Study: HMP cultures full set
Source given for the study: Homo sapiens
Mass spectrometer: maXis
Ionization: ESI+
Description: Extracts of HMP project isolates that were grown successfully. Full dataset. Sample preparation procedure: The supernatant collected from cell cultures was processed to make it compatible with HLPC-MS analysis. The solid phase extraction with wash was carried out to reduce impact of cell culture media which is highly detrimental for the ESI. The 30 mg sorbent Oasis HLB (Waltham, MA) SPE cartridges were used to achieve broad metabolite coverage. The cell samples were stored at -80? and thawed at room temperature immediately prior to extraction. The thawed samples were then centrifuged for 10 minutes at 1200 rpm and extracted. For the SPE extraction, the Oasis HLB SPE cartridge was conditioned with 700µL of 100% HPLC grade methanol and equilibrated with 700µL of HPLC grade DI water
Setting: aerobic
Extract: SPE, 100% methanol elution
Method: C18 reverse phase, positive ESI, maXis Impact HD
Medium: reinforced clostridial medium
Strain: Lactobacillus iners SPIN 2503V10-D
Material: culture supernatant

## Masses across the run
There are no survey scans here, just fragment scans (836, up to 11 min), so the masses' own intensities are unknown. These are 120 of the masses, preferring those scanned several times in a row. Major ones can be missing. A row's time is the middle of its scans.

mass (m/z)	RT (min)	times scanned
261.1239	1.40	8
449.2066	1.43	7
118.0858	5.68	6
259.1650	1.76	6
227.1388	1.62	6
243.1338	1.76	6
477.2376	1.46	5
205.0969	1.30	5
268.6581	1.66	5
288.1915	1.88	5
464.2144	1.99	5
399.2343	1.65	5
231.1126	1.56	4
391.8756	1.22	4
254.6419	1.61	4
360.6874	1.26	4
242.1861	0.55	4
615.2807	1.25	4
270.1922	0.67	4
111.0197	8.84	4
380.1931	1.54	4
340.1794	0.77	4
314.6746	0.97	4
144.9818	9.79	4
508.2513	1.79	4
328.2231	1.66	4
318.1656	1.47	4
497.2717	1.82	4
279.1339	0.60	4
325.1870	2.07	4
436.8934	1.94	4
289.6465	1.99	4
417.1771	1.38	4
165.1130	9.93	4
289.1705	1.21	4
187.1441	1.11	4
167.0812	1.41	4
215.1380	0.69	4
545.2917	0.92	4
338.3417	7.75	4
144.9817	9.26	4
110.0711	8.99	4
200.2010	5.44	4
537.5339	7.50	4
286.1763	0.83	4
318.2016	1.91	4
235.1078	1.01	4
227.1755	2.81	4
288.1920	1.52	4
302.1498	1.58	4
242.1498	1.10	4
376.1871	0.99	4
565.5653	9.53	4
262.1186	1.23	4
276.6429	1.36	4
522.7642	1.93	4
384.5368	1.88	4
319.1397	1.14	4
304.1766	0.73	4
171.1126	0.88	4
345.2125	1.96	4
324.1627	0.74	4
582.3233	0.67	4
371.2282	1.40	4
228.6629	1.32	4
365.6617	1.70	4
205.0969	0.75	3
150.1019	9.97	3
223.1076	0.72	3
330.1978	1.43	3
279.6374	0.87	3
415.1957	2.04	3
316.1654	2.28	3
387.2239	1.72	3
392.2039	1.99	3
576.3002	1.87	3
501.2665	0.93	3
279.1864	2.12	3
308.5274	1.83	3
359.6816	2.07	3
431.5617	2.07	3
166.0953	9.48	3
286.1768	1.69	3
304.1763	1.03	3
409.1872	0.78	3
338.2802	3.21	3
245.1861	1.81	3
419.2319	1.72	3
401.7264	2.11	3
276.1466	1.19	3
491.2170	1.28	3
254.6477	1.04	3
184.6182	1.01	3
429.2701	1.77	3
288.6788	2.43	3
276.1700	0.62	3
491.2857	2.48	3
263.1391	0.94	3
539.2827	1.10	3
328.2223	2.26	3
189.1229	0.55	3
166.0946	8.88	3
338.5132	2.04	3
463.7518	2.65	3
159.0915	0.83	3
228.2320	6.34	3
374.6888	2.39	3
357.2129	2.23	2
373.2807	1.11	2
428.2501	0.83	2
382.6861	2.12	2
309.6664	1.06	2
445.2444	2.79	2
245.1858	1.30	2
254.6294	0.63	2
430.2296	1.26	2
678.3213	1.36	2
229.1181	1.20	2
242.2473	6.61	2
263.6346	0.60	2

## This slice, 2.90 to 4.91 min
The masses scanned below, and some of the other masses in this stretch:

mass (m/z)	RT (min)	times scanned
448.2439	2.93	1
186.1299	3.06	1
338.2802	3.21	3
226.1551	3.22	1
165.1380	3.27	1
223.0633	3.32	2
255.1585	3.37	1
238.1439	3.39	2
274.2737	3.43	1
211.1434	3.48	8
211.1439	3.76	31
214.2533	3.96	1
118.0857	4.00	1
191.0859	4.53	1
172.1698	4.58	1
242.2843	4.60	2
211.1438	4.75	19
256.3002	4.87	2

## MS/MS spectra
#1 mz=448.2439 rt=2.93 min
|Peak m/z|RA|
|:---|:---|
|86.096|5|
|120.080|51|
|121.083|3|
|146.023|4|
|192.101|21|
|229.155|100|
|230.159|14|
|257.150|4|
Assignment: Likely formula C23H33N3O6 ([M+H]+, ion C23H34N3O6+).
Peak assignments: m/z 86.096 C5H12N+; m/z 192.101 C11H14NO2+; m/z 229.155 C11H21N2O3+; m/z 257.150 C12H21N2O4+ (loss of C11H13NO2)

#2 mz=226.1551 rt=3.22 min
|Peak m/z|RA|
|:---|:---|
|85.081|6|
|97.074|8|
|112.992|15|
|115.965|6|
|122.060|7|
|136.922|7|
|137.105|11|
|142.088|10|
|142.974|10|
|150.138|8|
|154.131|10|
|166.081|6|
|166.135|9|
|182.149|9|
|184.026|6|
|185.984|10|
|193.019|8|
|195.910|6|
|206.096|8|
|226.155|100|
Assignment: Tentative composition C11H20N3O2+. A better scan would help confirm this.

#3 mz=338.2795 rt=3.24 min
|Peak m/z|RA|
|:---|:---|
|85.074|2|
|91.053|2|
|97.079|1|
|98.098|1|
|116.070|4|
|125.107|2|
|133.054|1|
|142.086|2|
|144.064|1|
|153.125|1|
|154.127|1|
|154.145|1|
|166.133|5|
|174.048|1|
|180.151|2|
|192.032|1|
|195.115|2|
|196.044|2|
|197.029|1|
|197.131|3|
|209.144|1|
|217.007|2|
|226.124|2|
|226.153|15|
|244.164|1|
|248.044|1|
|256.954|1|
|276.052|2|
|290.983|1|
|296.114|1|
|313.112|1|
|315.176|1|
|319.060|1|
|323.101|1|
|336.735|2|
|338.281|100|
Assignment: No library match. Tentative formulas, best first: C19H36N3O2+ 0.14. Small ions: 125.107 C7H13N2+, 116.070 C5H10NO2+.

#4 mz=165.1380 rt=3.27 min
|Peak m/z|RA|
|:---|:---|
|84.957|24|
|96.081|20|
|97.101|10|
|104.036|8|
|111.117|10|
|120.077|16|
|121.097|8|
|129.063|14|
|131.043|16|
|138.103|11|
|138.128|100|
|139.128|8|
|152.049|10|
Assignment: Tentative composition C10H17N2+.
Peak assignments: m/z 96.081 C6H10N+ (loss of C4H7N); m/z 97.101 C7H13+ (loss of C3H4N2); m/z 111.117 C8H15+ (loss of C2H2N2); m/z 138.128 C9H16N+ (loss of HCN)

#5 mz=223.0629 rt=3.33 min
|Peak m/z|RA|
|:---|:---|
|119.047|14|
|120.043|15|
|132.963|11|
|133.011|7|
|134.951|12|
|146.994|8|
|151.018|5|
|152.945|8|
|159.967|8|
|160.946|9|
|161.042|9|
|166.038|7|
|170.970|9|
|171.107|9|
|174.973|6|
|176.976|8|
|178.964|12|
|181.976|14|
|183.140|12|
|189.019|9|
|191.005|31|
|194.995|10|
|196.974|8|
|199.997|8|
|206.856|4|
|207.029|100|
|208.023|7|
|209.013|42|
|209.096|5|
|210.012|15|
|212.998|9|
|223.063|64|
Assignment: Reads as siloxane background ion. A better scan would help confirm this.

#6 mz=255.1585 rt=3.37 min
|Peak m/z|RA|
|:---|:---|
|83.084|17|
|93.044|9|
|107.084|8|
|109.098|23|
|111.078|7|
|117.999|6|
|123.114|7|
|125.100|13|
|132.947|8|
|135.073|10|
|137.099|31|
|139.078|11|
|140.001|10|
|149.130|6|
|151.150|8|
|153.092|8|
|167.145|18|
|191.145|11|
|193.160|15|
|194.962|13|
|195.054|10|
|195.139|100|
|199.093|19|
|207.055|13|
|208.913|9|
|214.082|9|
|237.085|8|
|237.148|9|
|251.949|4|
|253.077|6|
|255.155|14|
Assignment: Ion formula C12H24NaO4+; adduct and structure open. A better scan would help confirm this.
Peak assignments: m/z 83.084 C6H11+ (loss of C6H13NaO4); m/z 107.084 C8H11+; m/z 111.078 C5H12NaO+ (loss of C7H12O3); m/z 153.092 C9H13O2+; m/z 195.139 C12H19O2+; m/z 199.093 C8H16NaO4+ (loss of C4H8); m/z 255.155 C12H24NaO4+ (precursor)

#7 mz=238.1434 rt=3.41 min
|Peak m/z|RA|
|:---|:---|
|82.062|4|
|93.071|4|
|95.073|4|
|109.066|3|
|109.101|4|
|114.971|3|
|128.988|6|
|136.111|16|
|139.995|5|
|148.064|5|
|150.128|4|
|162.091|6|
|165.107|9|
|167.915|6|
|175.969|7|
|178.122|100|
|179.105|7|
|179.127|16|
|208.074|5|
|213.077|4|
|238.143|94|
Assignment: Likely formula C13H19NO3 ([M+H]+, ion C13H20NO3+). A better scan would help confirm this.
Peak assignments: m/z 109.101 C8H13+ (loss of C5H7NO3); m/z 136.111 C9H14N+ (loss of C4H6O3); m/z 150.128 C10H16N+ (loss of C3H4O3); m/z 162.091 C10H12NO+ (loss of C3H8O2); m/z 178.122 C11H16NO+ (loss of C2H4O2); m/z 179.105 C11H15O2+ (loss of C2H5NO); m/z 238.143 C13H20NO3+ (precursor)

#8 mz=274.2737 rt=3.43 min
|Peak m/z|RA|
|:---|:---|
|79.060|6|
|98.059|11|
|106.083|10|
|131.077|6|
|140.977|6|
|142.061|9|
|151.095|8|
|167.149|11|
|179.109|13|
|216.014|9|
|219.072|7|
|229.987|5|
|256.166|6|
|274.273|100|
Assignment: Tentative composition C16H36NO2+.

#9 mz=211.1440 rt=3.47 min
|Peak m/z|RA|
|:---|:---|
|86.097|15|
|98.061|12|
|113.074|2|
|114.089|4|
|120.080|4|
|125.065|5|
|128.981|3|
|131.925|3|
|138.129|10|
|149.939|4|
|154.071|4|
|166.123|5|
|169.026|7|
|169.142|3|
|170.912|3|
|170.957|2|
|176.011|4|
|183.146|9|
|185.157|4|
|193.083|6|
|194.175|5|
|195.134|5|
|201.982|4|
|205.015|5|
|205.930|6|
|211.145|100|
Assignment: Tentatively Cyclo(proline-leucine), CC(C)CC1NC(=O)C2CCCN2C1=O or a related isomer (C11H18N2O2, [M+H]+).

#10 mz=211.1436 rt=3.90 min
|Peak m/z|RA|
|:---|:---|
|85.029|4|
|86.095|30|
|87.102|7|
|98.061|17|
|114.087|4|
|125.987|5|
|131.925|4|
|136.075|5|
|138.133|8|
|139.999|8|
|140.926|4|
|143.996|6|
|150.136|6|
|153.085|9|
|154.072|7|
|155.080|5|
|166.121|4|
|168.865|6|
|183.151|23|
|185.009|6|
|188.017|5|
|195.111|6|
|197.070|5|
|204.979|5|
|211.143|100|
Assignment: Ion formula C11H19N2O2+; adduct and structure open.

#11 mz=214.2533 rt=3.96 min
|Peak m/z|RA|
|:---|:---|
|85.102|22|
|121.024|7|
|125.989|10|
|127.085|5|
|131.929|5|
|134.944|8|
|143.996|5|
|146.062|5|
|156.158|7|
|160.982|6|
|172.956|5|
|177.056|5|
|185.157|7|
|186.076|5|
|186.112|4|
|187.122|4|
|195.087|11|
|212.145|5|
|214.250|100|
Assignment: Ion formula C14H32N+; adduct and structure open.

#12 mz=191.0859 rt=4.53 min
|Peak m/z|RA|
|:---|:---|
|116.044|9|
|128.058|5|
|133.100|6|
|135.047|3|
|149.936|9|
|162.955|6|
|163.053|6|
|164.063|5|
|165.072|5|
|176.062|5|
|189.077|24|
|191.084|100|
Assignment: Tentative composition C15H11+. A better scan would help confirm this.

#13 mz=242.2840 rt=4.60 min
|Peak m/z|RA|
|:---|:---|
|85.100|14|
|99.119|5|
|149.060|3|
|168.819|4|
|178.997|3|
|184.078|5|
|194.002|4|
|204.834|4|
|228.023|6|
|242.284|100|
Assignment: Ion formula C16H36N+; adduct and structure open.

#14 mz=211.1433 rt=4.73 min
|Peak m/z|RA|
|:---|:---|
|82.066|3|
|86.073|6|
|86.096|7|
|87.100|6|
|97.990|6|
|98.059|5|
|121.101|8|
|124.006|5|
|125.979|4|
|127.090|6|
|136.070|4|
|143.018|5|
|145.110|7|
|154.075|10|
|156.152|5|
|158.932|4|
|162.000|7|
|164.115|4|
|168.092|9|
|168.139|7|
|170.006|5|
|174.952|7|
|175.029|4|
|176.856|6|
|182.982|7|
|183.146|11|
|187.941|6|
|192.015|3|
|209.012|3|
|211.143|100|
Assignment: Tentative composition C11H19N2O2+.

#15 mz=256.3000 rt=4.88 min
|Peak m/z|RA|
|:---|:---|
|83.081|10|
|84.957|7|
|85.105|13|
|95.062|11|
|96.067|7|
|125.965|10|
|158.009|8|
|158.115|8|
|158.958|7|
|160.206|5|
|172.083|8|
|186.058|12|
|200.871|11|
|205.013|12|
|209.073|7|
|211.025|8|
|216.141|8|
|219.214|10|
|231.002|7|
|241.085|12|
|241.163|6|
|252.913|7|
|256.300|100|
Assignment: Tentative composition C17H38N+. A better scan would help confirm this.

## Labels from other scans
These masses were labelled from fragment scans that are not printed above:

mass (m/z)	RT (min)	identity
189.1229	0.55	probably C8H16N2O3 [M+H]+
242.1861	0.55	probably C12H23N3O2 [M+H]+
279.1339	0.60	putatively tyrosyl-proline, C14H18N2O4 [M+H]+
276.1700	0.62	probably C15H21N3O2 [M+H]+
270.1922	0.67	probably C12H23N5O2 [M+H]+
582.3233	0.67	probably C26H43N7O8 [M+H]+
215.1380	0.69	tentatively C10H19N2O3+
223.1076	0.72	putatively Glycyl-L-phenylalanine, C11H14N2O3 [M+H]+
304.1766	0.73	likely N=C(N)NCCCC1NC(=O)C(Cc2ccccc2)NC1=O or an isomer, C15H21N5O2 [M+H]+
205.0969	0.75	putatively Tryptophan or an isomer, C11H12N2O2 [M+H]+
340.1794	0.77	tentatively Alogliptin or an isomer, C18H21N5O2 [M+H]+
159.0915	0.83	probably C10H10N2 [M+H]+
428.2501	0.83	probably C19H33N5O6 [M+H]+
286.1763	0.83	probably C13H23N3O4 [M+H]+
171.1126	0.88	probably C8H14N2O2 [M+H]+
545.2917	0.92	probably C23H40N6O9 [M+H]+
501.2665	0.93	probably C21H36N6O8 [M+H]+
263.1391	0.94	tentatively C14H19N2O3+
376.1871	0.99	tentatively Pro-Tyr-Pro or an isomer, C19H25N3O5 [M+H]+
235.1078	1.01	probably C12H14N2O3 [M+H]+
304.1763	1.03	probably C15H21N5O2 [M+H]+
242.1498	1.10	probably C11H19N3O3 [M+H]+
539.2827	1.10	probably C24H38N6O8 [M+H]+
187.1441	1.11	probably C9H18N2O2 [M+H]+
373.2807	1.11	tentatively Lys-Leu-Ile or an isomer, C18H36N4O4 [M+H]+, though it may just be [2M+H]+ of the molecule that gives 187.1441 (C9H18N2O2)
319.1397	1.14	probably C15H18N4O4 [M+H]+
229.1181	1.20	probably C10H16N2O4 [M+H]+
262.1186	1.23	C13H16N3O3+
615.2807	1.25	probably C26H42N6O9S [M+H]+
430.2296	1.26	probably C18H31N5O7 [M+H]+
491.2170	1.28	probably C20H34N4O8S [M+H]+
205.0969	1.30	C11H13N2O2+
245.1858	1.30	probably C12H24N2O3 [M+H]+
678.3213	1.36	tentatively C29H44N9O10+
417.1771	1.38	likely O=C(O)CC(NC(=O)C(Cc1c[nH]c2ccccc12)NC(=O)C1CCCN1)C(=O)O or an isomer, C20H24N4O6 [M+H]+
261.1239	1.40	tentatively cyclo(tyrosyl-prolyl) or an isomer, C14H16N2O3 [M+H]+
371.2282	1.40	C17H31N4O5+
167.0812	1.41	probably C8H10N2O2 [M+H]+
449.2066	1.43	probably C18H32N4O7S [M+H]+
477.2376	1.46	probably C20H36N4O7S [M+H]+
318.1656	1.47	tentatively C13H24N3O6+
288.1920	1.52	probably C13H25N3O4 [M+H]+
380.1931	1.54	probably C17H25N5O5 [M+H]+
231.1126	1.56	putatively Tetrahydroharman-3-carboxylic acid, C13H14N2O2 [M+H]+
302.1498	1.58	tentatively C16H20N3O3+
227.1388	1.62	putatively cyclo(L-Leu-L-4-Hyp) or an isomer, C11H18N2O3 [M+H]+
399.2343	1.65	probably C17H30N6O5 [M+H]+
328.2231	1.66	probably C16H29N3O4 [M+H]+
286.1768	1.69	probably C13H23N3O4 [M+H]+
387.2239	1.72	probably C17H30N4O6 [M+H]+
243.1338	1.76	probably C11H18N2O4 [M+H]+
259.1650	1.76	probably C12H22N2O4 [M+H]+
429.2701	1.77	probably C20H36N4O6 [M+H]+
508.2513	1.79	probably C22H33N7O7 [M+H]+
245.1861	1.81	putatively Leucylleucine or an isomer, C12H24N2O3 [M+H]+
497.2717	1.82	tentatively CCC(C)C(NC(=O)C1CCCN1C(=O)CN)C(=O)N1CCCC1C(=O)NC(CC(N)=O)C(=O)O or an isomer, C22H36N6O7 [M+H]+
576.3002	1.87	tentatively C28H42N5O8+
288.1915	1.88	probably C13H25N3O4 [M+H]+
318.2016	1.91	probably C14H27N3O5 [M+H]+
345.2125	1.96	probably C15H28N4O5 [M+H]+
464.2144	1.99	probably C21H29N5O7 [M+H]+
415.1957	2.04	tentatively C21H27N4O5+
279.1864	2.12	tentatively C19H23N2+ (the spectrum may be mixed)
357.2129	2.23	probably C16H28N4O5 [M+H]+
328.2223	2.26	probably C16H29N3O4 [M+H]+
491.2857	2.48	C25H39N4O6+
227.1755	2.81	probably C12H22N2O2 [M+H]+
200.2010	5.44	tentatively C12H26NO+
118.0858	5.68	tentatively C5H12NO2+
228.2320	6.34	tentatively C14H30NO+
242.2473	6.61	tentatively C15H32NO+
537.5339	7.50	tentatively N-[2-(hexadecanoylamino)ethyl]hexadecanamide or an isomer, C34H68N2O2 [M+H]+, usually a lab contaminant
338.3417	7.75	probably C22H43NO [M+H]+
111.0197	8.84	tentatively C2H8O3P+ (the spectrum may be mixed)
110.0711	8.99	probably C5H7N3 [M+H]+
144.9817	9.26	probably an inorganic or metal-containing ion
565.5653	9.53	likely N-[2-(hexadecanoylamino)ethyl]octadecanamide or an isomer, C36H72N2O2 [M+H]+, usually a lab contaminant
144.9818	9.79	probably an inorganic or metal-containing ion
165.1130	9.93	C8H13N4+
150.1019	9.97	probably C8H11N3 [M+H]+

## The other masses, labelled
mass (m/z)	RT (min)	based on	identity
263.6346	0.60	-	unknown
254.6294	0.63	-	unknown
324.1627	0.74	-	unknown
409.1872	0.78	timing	probably [2M+H]+ of the molecule that gives 205.0969 (putatively Tryptophan or an isomer)
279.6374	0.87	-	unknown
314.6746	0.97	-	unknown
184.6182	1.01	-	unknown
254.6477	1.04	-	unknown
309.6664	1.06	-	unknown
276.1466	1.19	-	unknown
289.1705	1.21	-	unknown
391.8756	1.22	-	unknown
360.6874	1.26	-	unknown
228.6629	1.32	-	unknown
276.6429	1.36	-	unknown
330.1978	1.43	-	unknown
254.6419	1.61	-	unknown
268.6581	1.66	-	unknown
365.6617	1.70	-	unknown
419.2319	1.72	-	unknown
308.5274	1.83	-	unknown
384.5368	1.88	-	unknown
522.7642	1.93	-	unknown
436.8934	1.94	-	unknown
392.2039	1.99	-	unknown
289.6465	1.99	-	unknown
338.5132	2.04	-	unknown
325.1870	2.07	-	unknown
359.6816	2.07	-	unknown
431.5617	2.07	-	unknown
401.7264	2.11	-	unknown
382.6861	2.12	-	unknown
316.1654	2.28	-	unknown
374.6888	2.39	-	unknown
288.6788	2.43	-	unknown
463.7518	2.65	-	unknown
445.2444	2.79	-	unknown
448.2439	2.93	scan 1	probably C23H33N3O6 [M+H]+
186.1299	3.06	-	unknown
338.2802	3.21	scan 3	unknown
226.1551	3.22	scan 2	tentatively C11H20N3O2+
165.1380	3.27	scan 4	tentatively C10H17N2+
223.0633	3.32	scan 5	probably a siloxane background ion
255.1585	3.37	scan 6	probably C12H24NaO4+
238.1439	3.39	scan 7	probably C13H19NO3 [M+H]+
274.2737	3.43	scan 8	tentatively C16H36NO2+
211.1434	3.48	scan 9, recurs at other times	tentatively Cyclo(proline-leucine) or an isomer, C11H18N2O2 [M+H]+ (perhaps background, or a peak's tail)
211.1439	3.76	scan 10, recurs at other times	probably C11H19N2O2+ (perhaps background, or a peak's tail)
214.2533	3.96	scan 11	probably C14H32N+
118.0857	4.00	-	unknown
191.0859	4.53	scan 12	tentatively C15H11+
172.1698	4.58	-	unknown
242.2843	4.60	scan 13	probably C16H36N+
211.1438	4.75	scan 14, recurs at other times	tentatively C11H19N2O2+ (perhaps background, or a peak's tail)
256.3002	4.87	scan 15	tentatively C17H38N+
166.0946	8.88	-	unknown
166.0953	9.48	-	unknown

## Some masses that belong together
- At 0.75 min, 2 masses probably come from one molecule, putatively Tryptophan or an isomer (C11H12N2O2): 205.0969 [M+H]+ and 409.1872 [2M+H]+.